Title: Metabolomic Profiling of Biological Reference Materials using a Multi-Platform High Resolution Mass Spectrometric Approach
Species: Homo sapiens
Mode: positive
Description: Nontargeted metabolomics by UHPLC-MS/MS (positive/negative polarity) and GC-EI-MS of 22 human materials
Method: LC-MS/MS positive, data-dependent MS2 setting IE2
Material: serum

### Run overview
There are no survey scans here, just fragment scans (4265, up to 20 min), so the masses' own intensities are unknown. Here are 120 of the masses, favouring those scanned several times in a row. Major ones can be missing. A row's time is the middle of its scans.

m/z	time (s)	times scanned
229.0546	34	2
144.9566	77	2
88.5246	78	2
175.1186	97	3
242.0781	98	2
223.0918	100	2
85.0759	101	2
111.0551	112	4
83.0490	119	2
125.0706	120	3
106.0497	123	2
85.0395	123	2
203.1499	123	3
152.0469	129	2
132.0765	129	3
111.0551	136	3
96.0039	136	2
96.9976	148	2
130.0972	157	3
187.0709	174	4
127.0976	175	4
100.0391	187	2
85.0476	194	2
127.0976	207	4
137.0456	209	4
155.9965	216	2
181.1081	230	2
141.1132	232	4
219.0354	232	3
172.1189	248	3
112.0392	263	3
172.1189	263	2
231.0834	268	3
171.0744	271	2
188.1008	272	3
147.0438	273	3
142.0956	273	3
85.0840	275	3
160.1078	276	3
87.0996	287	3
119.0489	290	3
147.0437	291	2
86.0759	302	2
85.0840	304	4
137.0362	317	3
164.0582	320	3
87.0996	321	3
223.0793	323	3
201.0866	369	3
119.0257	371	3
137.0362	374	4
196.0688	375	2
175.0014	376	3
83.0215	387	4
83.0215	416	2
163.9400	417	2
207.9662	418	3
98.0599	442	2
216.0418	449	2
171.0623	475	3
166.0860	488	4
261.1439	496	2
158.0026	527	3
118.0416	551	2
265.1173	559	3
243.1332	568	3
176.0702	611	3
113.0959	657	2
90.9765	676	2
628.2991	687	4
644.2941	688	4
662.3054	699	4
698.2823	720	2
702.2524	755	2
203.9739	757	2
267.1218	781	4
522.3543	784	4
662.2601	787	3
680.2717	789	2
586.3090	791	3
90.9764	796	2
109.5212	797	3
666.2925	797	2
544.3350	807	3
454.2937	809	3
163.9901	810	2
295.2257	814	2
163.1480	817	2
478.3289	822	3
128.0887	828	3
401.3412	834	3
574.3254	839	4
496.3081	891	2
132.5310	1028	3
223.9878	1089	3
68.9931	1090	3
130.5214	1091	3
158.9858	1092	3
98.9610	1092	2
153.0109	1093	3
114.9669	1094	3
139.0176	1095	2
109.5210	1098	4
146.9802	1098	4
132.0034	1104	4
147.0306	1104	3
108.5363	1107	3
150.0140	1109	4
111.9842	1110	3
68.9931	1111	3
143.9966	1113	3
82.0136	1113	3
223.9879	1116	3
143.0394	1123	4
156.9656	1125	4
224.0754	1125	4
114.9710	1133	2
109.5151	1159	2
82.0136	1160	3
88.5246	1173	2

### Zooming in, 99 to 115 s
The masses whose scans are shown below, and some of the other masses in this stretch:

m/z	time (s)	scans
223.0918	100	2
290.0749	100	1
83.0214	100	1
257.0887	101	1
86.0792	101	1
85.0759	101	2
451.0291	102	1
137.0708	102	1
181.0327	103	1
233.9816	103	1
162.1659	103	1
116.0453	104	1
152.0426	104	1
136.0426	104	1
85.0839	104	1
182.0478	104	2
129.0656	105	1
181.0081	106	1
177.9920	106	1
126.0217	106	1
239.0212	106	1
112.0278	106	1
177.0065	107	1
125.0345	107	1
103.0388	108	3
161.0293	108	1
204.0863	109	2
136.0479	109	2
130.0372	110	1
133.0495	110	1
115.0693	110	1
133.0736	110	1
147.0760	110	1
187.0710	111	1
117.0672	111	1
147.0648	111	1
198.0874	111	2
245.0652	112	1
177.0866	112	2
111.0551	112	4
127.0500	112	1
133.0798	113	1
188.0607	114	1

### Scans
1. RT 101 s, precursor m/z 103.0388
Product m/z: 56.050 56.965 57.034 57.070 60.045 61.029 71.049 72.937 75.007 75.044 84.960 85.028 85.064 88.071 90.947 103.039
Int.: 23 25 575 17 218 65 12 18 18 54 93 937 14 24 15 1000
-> Ion C4H7O3+, likely [M+H]+ of C4H6O3; structure open.
Fragment ions: 103.039 precursor; 85.028 C4H5O2+ (loss of H2O); 75.044 C3H7O2+ (loss of CO); 61.029 C2H5O2+ (loss of C2H2O); 57.034 C3H5O+ (loss of CH2O2)

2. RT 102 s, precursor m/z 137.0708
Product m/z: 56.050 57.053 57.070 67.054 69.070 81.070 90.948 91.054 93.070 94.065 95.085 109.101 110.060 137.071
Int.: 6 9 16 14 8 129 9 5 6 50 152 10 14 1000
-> Composition C7H9N2O+; not identified further.
Fragment ions: 137.071 precursor; 110.060 C6H8NO+ (loss of HCN); 94.065 C6H8N+ (loss of HNCO); 81.070 C6H9+ (loss of CN2O); 69.070 C5H9+ (loss of C2N2O); 67.054 C5H7+ (loss of C2H2N2O)

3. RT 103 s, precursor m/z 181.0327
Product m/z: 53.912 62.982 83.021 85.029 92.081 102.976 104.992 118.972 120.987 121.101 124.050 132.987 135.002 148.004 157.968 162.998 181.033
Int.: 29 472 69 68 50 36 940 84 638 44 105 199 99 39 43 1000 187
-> Tentative composition C4H6N4NaO3+. This ion alone may not settle the call.

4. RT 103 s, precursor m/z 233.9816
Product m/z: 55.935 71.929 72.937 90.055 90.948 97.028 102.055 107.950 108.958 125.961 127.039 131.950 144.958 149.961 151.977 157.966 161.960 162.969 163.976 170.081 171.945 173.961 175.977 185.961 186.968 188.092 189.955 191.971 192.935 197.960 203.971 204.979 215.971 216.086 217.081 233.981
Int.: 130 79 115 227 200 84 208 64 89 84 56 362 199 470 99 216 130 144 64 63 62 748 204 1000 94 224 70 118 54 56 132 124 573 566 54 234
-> Reads as inorganic or metal-containing ion.

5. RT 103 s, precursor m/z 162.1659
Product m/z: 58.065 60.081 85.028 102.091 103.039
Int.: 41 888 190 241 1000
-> Unknown.

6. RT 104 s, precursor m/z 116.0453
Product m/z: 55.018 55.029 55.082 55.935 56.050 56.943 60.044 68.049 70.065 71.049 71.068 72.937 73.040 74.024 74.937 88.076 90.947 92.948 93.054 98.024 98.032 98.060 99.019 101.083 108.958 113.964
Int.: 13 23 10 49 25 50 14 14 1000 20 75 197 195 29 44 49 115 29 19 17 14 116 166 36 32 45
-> Ion C3H6N3O2+, likely [M+H]+ of C3H5N3O2; structure open. Some main peaks are unassigned, so the spectrum may be mixed.

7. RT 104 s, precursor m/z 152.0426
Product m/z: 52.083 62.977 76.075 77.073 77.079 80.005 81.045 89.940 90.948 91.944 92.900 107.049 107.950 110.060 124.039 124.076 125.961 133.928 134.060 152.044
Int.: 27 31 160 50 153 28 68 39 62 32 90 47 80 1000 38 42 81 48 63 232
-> By mass alone: 81.045 C4H5N2+.

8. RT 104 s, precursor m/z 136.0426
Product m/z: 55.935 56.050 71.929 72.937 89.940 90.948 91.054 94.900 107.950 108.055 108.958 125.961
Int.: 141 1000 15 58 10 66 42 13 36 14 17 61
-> Composition C4H10NO2S+; not identified further. May be an in-source fragment.
Fragment ions: 56.050 C3H6N+ (loss of CH4O2S)

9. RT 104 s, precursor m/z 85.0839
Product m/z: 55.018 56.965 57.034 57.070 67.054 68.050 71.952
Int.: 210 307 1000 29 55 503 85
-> Tentative composition C5H10N+. What was isolated is the M+1 isotope of that ion.

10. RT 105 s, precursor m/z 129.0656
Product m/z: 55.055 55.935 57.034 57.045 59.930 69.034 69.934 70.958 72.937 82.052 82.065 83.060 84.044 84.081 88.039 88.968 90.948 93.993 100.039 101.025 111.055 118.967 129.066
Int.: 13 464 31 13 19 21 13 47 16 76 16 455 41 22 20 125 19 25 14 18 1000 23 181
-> Ion C5H9N2O2+, likely [M+H]+ of C5H8N2O2; structure open.
Fragment ions: 129.066 precursor; 111.055 C5H7N2O+ (loss of H2O); 84.044 C4H6NO+ (loss of CH3NO); 83.060 C4H7N2+ (loss of CH2O2)
Candidates for C5H8N2O2 [M+H]+, with the chance of each: 2-(1H-imidazol-5-yl)ethane-1,1-diol, OC(O)Cc1cnc[nH]1: 50%; not listed: 50%

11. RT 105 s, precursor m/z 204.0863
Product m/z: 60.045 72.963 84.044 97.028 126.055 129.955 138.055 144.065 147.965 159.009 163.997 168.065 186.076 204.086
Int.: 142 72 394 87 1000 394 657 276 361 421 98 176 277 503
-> [M+H-H2O]+ of C8H15NO6; probably N-acetylglucosamine, CC(=O)NC1C(O)OC(CO)C(O)C1O or a near isomer.
Fragment ions: 204.086 precursor; 186.076 C8H12NO4+ (loss of H2O); 168.065 C8H10NO3+ (loss of 2 H2O); 144.065 C6H10NO3+ (loss of C2H4O2); 138.055 C7H8NO2+; 126.055 C6H8NO2+ (loss of C2H6O3); 97.028 C5H5O2+; 84.044 C4H6NO+; 60.045 C2H6NO+
Candidates for C8H15NO6 [M+H-H2O]+, with the chance of each: N-acetylglucosamine, CC(=O)NC1C(O)OC(CO)C(O)C1O: 22%; N-Acetyl-D-Mannosamine, CC(=O)NC(C=O)C(O)C(O)C(O)CO: 5%; not listed: 73%

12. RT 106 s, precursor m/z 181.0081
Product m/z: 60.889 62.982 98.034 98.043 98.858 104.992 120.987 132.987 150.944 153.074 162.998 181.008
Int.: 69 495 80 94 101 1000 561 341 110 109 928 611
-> Mass differences fit H2O to 162.998, C2H4O2 to 120.987.

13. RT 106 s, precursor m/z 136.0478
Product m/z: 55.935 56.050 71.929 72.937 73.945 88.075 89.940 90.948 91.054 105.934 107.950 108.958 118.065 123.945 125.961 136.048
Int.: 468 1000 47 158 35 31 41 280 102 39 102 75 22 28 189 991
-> Reads as inorganic or metal-containing ion. A better scan would help confirm this.

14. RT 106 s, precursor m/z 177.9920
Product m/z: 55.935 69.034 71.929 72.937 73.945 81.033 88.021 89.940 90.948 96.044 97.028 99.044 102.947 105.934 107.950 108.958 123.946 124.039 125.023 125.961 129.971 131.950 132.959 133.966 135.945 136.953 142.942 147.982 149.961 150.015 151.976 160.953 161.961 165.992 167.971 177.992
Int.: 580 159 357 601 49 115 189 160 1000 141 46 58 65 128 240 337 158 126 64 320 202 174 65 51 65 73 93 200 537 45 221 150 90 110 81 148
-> Reads as inorganic or metal-containing ion.

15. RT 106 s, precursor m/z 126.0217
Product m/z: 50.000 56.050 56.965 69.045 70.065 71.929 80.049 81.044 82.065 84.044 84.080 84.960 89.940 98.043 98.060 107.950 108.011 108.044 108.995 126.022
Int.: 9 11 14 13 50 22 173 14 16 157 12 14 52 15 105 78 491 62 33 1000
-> Likely Taurine, NCCS(=O)(=O)O (C2H7NO3S, [M+H]+).

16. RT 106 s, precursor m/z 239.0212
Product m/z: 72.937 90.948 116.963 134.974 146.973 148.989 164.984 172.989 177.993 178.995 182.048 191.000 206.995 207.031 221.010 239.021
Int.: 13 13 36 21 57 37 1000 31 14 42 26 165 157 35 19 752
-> Reads as iron adduct ion (FeC6H15O6+).

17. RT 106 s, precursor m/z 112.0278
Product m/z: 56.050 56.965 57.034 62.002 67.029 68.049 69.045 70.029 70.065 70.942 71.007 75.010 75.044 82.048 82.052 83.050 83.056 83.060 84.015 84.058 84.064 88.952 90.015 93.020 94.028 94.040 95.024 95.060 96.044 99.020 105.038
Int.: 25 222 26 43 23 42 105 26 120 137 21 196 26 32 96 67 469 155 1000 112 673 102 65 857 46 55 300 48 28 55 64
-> By mass alone: 95.024 C4H3N2O+.

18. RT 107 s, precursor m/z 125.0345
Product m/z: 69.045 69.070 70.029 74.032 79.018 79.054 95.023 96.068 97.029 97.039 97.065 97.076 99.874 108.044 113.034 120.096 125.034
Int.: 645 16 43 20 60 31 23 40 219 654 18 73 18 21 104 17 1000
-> Ion C5H5N2O2+, likely [M+H]+ of C5H4N2O2; structure open.
Fragment ions: 125.034 precursor; 97.039 C4H5N2O+ (loss of CO); 70.029 C3H4NO+ (loss of C2HNO); 69.045 C3H5N2+ (loss of C2O2)

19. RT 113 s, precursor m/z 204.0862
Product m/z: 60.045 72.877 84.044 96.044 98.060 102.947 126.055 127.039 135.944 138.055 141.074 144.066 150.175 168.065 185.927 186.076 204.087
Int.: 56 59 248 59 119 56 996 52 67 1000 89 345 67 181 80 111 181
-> N-acetylglucosamine, C8H15NO6, [M+H-H2O]+, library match (level 2). SMILES CC(=O)NC1C(O)OC(CO)C(O)C1O Stereochemistry is not determined.
Fragment ions: 204.087 precursor; 186.076 C8H12NO4+ (loss of H2O); 168.065 C8H10NO3+ (loss of 2 H2O); 144.066 C6H10NO3+ (loss of C2H4O2); 138.055 C7H8NO2+; 127.039 C6H7O3+ (loss of C2H7NO2); 126.055 C6H8NO2+ (loss of C2H6O3); 98.060 C5H8NO+; 96.044 C5H6NO+; 84.044 C4H6NO+; 60.045 C2H6NO+

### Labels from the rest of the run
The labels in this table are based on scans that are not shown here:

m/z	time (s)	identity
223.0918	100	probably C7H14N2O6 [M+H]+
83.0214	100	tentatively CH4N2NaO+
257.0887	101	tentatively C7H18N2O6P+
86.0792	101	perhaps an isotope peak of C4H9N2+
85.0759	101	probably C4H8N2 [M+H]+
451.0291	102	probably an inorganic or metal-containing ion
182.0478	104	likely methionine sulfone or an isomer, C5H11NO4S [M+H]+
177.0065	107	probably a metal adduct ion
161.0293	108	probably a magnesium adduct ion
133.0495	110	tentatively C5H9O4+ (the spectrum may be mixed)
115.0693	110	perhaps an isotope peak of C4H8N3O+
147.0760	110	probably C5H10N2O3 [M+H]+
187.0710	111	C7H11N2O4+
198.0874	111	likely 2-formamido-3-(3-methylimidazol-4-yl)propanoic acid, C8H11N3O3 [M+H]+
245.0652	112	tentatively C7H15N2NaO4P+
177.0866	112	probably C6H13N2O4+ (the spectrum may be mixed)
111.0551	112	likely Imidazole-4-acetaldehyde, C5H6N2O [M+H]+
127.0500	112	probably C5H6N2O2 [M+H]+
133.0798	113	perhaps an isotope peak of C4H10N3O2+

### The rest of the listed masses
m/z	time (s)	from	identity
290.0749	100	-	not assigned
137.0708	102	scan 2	C7H9N2O+
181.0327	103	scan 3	tentatively C4H6N4NaO3+
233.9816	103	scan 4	probably an inorganic or metal-containing ion
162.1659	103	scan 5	not assigned
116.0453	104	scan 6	probably C3H5N3O2 [M+H]+ (the spectrum may be mixed)
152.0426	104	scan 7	not assigned
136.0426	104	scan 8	C4H10NO2S+
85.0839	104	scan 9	perhaps an isotope peak of C5H10N+
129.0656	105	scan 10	probably C5H8N2O2 [M+H]+
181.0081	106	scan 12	not assigned
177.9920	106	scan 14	probably an inorganic or metal-containing ion
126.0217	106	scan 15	likely Taurine, C2H7NO3S [M+H]+
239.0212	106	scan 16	probably an iron adduct ion
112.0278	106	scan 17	not assigned
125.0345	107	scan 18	probably C5H4N2O2 [M+H]+
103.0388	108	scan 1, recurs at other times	probably C4H6O3 [M+H]+ (perhaps background, or a peak's tail)
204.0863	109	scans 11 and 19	likely N-acetylglucosamine or an isomer, C8H15NO6 [M+H-H2O]+
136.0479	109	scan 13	probably an inorganic or metal-containing ion
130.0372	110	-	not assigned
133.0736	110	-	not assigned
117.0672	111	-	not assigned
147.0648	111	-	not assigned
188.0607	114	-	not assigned